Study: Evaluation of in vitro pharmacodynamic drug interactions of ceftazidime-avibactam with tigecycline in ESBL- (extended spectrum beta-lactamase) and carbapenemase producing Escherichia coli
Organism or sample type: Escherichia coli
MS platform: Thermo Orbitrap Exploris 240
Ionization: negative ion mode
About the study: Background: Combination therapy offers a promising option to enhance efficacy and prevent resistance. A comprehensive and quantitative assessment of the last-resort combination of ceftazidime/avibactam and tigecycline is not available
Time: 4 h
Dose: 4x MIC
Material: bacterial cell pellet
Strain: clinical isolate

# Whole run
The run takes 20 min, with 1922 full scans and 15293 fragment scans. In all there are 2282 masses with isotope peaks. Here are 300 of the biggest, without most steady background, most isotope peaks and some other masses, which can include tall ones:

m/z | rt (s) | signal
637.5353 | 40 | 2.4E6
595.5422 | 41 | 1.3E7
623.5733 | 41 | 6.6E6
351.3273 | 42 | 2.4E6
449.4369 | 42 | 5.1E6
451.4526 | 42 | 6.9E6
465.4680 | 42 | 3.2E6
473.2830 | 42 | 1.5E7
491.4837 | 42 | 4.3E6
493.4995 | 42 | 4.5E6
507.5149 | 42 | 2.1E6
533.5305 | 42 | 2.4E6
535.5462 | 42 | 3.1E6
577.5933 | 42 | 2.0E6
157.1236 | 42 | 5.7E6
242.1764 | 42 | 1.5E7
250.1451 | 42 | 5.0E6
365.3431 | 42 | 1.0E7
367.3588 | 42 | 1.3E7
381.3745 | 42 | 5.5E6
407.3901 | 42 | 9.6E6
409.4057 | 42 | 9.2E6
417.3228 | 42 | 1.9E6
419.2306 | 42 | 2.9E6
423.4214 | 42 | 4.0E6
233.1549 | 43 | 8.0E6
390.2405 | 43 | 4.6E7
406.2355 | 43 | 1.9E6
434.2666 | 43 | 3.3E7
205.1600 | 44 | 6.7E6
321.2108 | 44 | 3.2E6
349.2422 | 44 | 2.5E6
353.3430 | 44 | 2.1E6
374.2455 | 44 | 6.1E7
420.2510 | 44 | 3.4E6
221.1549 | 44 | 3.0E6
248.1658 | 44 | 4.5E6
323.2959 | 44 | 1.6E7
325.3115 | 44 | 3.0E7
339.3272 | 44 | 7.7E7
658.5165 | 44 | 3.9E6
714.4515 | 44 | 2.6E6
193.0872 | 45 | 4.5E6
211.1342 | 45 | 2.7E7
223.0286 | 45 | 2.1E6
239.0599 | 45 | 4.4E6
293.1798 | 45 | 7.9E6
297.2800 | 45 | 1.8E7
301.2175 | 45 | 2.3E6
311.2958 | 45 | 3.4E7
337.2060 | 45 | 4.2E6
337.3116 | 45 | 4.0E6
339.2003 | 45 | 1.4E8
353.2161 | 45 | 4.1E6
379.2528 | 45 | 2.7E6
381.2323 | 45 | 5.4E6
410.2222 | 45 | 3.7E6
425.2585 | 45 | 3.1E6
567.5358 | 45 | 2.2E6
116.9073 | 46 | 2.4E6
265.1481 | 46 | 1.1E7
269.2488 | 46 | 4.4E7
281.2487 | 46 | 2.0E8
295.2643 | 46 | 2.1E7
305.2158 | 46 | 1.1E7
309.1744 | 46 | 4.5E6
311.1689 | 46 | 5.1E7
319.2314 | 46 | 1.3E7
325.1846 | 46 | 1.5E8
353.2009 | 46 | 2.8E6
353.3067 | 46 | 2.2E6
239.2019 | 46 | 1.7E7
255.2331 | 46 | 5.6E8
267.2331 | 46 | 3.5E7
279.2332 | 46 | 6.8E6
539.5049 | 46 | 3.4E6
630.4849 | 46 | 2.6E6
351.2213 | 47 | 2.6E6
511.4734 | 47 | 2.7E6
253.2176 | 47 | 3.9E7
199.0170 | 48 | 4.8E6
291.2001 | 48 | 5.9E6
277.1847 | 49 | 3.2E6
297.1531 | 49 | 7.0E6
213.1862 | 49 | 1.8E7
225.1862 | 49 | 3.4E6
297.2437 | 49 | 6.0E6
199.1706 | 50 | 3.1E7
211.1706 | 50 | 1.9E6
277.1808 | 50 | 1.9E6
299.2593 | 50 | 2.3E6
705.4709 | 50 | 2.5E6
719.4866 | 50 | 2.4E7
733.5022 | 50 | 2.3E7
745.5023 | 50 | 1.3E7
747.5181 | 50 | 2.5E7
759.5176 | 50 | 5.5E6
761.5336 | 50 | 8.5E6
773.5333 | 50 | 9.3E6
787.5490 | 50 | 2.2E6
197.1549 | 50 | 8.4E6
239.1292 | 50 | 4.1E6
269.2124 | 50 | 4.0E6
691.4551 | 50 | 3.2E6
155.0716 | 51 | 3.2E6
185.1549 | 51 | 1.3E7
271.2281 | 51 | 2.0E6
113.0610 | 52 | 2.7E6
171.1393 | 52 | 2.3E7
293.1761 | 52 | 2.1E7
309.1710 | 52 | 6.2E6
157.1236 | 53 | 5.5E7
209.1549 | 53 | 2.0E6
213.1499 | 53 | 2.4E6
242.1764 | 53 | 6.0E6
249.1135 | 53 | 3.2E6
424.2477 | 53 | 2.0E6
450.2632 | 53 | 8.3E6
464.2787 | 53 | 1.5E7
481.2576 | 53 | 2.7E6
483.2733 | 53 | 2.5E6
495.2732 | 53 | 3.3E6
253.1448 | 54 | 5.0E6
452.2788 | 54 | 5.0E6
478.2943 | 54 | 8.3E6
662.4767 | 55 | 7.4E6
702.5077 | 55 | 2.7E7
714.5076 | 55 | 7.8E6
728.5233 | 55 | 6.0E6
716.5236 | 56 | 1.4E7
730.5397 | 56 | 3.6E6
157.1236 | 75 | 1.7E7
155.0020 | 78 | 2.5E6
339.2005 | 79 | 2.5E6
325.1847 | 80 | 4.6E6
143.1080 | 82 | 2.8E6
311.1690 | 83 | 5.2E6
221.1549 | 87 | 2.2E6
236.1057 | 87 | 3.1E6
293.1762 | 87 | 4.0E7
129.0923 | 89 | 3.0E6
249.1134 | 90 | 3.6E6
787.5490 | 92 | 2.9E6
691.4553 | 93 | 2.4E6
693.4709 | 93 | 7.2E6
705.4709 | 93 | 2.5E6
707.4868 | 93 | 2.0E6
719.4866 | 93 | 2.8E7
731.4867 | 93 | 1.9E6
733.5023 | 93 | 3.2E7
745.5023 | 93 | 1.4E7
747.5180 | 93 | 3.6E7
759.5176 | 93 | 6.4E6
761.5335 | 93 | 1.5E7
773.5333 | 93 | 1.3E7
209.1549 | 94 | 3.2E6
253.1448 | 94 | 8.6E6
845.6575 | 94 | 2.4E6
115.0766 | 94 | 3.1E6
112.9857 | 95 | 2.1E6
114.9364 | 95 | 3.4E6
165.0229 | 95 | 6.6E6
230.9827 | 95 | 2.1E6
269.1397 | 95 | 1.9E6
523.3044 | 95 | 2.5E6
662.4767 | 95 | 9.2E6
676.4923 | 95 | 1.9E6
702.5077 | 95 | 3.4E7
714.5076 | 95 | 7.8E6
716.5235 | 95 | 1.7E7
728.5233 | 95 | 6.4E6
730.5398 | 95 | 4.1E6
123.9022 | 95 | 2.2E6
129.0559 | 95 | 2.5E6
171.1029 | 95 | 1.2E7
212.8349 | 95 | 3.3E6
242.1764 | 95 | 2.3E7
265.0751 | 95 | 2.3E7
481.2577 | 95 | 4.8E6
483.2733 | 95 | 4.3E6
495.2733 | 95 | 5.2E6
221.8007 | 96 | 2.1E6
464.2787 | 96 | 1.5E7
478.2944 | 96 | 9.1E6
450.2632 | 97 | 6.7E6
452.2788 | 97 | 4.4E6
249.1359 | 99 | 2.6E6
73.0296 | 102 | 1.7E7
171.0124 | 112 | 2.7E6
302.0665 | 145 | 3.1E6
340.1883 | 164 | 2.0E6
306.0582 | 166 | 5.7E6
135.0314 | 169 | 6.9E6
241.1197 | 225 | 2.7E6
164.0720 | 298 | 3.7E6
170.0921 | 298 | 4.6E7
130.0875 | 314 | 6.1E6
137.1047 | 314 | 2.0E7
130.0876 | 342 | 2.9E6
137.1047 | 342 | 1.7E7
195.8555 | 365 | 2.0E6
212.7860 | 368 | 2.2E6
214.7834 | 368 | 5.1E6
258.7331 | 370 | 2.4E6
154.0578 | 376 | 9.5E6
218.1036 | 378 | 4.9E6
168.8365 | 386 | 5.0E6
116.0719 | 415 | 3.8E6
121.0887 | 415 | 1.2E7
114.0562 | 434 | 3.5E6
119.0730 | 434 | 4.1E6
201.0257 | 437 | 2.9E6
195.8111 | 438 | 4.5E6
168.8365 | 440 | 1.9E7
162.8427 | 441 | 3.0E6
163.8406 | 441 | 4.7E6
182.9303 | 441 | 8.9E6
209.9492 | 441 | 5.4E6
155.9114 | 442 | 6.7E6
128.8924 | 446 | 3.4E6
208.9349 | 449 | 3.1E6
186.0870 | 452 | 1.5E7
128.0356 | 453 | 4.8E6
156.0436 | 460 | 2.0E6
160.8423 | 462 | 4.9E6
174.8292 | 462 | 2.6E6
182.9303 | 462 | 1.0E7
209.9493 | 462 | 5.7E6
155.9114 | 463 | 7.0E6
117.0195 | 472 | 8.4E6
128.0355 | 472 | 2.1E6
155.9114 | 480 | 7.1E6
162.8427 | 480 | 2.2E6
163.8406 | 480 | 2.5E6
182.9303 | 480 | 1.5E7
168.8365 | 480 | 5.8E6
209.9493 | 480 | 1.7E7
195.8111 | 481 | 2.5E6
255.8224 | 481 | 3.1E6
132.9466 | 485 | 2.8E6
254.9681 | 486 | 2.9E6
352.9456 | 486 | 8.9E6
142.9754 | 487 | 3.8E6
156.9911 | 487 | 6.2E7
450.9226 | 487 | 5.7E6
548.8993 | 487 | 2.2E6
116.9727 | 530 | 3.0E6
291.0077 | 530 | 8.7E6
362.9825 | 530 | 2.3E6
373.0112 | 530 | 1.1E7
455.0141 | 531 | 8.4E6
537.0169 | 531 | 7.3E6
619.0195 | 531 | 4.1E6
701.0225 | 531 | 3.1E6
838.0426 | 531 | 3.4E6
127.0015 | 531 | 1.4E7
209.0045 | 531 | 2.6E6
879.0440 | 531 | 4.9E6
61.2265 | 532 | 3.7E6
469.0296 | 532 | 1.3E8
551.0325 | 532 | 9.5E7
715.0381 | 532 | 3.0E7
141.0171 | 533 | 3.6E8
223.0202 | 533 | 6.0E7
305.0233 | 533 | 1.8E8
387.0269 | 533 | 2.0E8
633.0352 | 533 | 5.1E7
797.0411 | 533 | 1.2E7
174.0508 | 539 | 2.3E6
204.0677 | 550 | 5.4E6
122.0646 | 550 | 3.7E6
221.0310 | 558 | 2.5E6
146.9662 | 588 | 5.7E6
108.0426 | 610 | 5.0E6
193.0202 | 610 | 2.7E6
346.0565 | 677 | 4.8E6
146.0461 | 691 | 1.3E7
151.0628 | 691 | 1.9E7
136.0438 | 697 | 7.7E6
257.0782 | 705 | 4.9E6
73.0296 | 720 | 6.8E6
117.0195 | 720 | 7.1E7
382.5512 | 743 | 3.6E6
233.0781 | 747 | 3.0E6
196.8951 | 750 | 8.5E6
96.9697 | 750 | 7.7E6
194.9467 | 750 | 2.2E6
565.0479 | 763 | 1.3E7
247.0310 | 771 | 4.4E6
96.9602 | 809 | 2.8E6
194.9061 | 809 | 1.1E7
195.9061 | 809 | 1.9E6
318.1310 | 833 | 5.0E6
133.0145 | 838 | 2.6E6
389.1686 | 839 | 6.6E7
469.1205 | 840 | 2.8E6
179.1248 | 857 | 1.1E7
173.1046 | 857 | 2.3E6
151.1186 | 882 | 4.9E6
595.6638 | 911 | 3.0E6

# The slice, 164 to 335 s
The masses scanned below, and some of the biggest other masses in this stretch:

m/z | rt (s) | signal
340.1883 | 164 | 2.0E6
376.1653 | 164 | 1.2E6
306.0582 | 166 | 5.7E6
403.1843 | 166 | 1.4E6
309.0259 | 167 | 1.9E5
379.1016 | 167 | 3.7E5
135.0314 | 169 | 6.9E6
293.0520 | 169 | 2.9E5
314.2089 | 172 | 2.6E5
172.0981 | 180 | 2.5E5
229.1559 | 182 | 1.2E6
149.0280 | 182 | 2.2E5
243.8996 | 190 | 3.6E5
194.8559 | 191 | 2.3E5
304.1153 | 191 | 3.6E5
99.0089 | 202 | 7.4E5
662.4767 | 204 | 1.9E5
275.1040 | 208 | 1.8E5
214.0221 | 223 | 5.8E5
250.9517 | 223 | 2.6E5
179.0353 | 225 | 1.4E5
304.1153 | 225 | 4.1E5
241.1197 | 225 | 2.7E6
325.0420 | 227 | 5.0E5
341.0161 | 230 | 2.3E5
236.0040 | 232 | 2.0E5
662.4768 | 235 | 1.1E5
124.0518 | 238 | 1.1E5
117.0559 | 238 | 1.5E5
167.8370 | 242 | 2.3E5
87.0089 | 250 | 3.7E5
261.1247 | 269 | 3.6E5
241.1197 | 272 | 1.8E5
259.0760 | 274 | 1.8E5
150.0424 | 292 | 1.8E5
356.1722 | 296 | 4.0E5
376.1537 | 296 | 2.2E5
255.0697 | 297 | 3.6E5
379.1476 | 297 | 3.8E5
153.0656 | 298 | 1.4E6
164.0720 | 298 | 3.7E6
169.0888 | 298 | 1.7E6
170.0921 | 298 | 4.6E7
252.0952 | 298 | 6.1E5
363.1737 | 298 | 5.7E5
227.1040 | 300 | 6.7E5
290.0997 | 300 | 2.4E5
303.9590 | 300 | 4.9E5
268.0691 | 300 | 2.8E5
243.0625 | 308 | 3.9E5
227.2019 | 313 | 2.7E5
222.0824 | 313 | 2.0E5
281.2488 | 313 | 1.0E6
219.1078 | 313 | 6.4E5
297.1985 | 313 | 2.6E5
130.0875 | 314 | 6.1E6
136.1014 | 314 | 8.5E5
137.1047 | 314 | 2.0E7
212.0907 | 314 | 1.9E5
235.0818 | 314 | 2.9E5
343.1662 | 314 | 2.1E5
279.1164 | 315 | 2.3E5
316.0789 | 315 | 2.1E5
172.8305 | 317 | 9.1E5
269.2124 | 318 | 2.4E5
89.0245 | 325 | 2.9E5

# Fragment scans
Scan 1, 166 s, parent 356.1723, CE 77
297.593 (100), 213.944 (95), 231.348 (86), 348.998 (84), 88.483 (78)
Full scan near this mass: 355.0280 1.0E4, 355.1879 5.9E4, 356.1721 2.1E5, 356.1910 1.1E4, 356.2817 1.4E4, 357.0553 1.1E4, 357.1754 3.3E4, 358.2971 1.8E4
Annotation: Tentative composition C17H26NO7-. A better scan would help confirm this. Much of the strong signal is not assigned to this ion.

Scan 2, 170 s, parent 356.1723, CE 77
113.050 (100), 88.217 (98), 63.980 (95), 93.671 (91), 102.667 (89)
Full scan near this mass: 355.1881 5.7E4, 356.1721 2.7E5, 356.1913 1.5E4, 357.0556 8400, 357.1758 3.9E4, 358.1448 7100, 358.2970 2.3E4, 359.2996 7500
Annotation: Tentative composition C17H26NO7-. A better scan would help confirm this. Much of the strong signal is not assigned to this ion.

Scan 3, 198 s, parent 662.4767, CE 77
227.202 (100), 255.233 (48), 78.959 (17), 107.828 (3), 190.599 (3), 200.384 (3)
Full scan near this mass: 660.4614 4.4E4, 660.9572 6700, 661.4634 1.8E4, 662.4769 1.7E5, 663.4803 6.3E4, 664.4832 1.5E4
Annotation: C35H69NO8P-; most likely C35H70NO8P as [M-H]-. No structure assigned. Likely class: Glycerophospholipids.
Assigned peaks:
  78.959: O3P-
  227.202: C14H27O2-
  255.233: C16H31O2-

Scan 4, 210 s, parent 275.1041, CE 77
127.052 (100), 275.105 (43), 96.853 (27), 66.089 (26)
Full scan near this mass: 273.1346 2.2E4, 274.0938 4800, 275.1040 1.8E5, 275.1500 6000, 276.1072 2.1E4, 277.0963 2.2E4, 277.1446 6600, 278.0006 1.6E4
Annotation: Tentative composition C14H15N2O4-.
Assigned peaks:
  127.052: C5H7N2O2- loss of C9H8O2
  275.105: C14H15N2O4- precursor

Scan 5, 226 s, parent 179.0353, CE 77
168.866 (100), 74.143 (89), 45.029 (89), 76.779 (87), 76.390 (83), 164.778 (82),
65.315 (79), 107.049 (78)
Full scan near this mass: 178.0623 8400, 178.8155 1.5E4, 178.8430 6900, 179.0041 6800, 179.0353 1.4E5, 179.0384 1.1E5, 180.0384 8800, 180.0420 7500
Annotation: C9H7O4-; most likely C9H8O4 as [M-H]-. No structure assigned. Much of the strong signal is not assigned to this ion. The spectrum may be mixed.

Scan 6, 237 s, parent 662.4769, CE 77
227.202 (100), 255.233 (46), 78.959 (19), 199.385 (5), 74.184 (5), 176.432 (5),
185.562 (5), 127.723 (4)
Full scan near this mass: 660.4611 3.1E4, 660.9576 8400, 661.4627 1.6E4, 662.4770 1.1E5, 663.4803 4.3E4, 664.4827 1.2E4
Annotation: C35H69NO8P-; most likely C35H70NO8P as [M-H]-. No structure assigned. Likely class: Glycerophospholipids.
Assigned peaks:
  78.959: O3P-
  227.202: C14H27O2-
  255.233: C16H31O2-

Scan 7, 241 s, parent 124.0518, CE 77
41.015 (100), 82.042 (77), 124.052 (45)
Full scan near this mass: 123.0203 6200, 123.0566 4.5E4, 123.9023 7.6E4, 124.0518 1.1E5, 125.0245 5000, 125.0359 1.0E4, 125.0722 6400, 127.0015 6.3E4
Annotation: C5H6N3O-; most likely C5H7N3O as [M-H]-. No structure assigned.
Assigned peaks:
  82.042: C3H4N3- loss of C2H2O
  124.052: C5H6N3O- precursor

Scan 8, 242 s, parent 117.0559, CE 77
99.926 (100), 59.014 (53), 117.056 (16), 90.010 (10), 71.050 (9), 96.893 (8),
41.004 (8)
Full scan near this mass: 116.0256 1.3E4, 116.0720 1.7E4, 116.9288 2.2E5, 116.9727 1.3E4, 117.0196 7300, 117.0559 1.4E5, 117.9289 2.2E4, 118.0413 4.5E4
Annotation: The ion is C5H9O3-. The spectrum may be mixed.

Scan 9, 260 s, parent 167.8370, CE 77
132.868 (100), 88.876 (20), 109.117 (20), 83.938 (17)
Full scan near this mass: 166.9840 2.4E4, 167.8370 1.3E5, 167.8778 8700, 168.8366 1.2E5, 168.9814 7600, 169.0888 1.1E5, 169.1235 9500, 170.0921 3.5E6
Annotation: Likely inorganic or metal-containing ion.

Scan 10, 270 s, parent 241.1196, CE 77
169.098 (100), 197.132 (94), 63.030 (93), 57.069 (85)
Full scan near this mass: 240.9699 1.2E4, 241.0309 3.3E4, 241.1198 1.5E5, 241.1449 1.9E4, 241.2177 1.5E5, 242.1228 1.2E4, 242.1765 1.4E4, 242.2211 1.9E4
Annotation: C11H17N2O4-; most likely C11H18N2O4 as [M-H]-. No structure assigned. The spectrum may be mixed.

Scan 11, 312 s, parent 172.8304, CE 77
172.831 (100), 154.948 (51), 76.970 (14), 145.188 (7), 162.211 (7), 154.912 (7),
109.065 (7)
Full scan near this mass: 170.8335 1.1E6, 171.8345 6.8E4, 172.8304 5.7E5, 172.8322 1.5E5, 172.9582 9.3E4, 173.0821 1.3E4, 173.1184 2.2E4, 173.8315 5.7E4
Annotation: Likely inorganic or metal-containing ion.

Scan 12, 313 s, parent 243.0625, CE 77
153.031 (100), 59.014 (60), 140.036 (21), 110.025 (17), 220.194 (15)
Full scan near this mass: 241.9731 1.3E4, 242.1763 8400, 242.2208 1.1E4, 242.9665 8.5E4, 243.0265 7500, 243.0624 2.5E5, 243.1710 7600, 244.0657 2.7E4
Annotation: Likely Pseudouridine, O=c1[nH]cc(C2OC(CO)C(O)C2O)c(=O)[nH]1 (C9H12N2O6, [M-H]-).
Candidates for C9H12N2O6 [M-H]-, with the chance of each:
  Pseudouridine, O=c1[nH]cc(C2OC(CO)C(O)C2O)c(=O)[nH]1, p=0.80
  5-(3,4,5-trihydroxyoxan-2-yl)-1H-pyrimidine-2,4-dione, O=c1[nH]cc(C2OCC(O)C(O)C2O)c(=O)[nH]1, p=0.03
  not listed, p=0.17
Assigned peaks:
  59.014: C2H3O2- loss of C7H8N2O4
  110.025: C5H4NO2- loss of C4H7NO4
  140.036: C6H6NO3- loss of C3H5NO3
  153.031: C6H5N2O3- loss of C3H6O3

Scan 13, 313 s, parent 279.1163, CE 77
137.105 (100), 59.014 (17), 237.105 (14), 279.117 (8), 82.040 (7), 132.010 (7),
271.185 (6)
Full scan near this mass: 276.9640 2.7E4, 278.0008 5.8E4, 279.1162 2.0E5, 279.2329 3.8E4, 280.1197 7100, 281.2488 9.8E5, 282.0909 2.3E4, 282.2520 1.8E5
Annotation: Neutral losses: C2H2O to 237.105. Formula: undetermined. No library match.

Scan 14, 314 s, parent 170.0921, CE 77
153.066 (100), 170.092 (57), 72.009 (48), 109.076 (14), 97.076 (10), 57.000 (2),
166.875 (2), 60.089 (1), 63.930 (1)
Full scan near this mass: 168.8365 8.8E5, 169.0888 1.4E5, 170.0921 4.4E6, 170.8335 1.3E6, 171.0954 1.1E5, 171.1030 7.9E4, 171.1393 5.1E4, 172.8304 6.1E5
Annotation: Neutral losses: NH3 to 153.066. Formula: undetermined. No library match.

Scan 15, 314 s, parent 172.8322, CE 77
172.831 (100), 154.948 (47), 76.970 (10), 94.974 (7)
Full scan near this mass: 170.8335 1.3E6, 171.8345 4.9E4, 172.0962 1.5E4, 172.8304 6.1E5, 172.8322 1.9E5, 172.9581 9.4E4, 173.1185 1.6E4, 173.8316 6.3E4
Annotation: Likely inorganic or metal-containing ion. A better scan would help confirm this.

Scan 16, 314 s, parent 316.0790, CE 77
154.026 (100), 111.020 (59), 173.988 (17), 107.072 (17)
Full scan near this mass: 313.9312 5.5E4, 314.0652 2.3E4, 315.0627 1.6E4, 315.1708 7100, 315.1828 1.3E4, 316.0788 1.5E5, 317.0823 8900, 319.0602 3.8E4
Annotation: Tentative composition C11H14N3O8-.
Assigned peaks:
  111.020: C4H3N2O2-
  154.026: C5H4N3O3- loss of C6H10O5

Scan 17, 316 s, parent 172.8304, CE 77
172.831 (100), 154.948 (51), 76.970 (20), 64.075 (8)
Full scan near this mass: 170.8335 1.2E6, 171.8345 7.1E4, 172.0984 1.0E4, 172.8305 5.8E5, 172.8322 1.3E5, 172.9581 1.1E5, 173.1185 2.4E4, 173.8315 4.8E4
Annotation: Likely inorganic or metal-containing ion. A better scan would help confirm this.

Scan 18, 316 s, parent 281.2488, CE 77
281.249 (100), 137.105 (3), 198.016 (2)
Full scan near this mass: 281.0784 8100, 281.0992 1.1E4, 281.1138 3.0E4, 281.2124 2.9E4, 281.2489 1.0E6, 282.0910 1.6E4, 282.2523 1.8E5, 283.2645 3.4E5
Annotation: The ion is C18H33O2-. A better scan would help confirm this.

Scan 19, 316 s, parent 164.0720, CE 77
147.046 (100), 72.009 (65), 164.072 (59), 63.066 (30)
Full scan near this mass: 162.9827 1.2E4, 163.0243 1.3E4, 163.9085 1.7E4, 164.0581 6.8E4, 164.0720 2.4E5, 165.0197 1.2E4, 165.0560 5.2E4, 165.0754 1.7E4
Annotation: Likely Phenylalanine, NC(Cc1ccccc1)C(=O)O (C9H11NO2, [M-H]-). Likely class: Carboxylic acids and derivatives.
Candidates for C9H11NO2 [M-H]-, with the chance of each:
  Phenylalanine, NC(Cc1ccccc1)C(=O)O, p=0.86
  not listed, p=0.14
Assigned peaks:
  72.009: C2H2NO2- loss of C7H8
  147.046: C9H7O2- loss of NH3
  164.072: C9H10NO2- precursor

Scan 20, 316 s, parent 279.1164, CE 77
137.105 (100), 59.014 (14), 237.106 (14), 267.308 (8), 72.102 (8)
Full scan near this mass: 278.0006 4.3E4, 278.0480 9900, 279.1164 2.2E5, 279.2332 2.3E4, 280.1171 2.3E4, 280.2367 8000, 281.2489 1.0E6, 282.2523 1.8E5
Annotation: Neutral losses: C2H2O to 237.106. Formula: undetermined. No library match.

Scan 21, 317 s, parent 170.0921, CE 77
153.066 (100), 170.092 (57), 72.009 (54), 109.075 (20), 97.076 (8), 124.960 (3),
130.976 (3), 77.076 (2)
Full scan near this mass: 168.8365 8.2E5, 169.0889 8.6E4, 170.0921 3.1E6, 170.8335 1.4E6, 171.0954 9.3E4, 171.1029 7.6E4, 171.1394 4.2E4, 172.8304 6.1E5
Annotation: Neutral losses: NH3 to 153.066. Formula: undetermined. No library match.

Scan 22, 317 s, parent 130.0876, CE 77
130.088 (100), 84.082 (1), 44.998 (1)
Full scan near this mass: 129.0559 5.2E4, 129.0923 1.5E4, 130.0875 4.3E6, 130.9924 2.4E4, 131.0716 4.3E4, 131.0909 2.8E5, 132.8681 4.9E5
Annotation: The ion is C6H12NO2-. Likely class: Carboxylic acids and derivatives. A better scan would help confirm this.
Assigned peaks:
  44.998: CHO2- loss of C5H11N
  84.082: C5H10N- loss of CH2O2
  130.088: C6H12NO2- precursor

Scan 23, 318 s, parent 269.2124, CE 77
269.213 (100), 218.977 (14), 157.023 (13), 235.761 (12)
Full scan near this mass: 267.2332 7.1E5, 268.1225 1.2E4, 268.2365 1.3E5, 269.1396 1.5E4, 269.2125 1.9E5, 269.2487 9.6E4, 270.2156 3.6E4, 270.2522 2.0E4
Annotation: Tentative composition C16H29O3-. A better scan would help confirm this.

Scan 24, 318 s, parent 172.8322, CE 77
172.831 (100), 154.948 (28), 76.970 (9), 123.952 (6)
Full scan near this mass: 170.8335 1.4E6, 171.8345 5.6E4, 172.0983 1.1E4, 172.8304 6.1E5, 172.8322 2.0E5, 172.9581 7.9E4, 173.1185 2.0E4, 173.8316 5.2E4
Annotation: Likely inorganic or metal-containing ion. A better scan would help confirm this.

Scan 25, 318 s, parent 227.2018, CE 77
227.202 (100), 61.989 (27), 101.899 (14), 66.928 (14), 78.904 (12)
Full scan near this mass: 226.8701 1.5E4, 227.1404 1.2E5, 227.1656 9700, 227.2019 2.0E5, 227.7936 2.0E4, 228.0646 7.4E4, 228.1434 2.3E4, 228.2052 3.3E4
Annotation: Tentative composition C14H27O2-.

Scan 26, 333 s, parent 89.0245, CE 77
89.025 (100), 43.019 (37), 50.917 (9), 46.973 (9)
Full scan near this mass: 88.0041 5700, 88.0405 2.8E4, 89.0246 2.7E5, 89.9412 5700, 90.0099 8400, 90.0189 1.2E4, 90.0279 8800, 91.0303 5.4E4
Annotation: The ion is C3H5O3-.
Assigned peaks:
  43.019: C2H3O- loss of CH2O2
  89.025: C3H5O3- precursor

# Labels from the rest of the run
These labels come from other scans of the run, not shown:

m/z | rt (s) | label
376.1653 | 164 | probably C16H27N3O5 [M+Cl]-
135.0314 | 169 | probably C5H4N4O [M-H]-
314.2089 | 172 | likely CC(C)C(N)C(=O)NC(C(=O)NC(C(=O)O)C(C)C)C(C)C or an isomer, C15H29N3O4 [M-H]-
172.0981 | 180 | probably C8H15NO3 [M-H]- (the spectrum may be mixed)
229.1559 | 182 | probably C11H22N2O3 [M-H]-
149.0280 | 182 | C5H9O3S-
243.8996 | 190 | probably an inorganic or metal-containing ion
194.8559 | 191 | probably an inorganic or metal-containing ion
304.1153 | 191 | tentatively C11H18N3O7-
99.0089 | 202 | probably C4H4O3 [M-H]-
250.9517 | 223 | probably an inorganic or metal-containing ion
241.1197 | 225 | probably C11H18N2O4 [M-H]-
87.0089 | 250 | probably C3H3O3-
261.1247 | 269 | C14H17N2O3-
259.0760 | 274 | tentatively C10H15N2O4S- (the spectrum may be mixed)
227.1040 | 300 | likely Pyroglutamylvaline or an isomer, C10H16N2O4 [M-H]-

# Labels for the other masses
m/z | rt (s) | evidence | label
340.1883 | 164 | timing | probably [M-H]- of the molecule that gives 376.1653 (C16H27N3O5)
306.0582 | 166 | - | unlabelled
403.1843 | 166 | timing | probably [M+NO3]- of the molecule that gives 376.1653 (C16H27N3O5)
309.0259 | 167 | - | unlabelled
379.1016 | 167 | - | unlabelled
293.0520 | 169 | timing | probably [2M+Na-2H]- of the molecule that gives 135.0314 (C5H4N4O)
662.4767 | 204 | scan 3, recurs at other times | probably C35H70NO8P [M-H]- (perhaps background, or a peak's tail)
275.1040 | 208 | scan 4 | tentatively C14H15N2O4-
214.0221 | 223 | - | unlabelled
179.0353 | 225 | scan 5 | probably C9H8O4 [M-H]- (the spectrum may be mixed)
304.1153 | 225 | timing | probably [M+NO3]- of the molecule that gives 241.1197 (C11H18N2O4)
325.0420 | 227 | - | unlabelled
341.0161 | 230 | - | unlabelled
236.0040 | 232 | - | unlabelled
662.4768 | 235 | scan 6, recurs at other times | probably C35H70NO8P [M-H]- (perhaps background, or a peak's tail)
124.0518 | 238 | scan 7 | probably C5H7N3O [M-H]-
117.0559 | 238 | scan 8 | probably C5H9O3- (the spectrum may be mixed)
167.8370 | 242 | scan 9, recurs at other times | probably an inorganic or metal-containing ion (perhaps background, or a peak's tail)
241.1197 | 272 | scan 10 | probably C11H18N2O4 [M-H]- (the spectrum may be mixed)
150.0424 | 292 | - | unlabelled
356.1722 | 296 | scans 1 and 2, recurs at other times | tentatively C17H26NO7- (the spectrum may be mixed) (perhaps background, or a peak's tail)
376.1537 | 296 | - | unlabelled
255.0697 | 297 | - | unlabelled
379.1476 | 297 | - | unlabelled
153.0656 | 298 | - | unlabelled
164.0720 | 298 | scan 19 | likely Phenylalanine, C9H11NO2 [M-H]-
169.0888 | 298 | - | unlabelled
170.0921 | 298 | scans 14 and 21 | unlabelled
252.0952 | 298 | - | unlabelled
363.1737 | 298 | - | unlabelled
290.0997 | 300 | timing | probably [M+NO3]- of the molecule that gives 227.1040 (likely Pyroglutamylvaline or an isomer)
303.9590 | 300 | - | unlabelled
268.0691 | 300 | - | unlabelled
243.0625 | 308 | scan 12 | likely Pseudouridine, C9H12N2O6 [M-H]-
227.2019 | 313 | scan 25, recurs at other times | tentatively C14H27O2- (perhaps background, or a peak's tail)
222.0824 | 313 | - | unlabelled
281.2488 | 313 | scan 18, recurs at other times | probably C18H33O2- (perhaps background, or a peak's tail)
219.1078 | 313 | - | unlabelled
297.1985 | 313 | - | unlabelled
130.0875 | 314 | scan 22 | probably C6H12NO2-
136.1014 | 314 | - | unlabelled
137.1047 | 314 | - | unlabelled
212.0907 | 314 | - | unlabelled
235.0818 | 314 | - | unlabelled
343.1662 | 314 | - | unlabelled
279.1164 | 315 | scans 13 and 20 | unlabelled
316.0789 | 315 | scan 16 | tentatively C11H14N3O8-
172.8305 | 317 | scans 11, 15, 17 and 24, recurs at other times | probably an inorganic or metal-containing ion (perhaps background, or a peak's tail)
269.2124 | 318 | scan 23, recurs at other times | tentatively C16H29O3- (perhaps background, or a peak's tail)
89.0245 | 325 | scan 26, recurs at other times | C3H5O3- (perhaps background, or a peak's tail)

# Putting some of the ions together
- At 164 s, 3 masses probably come from one molecule, C16H27N3O5: 376.1653 [M+Cl]-, 340.1883 [M-H]- and 403.1843 [M+NO3]-.
- At 169 s, 2 masses probably come from one molecule, C5H4N4O: 135.0314 [M-H]- and 293.0520 [2M+Na-2H]-.
- At 225 s, 2 masses probably come from one molecule, C11H18N2O4: 241.1197 [M-H]- and 304.1153 [M+NO3]-.
- At 300 s, 2 masses probably come from one molecule, likely Pyroglutamylvaline or an isomer (C10H16N2O4): 227.1040 [M-H]- and 290.0997 [M+NO3]-.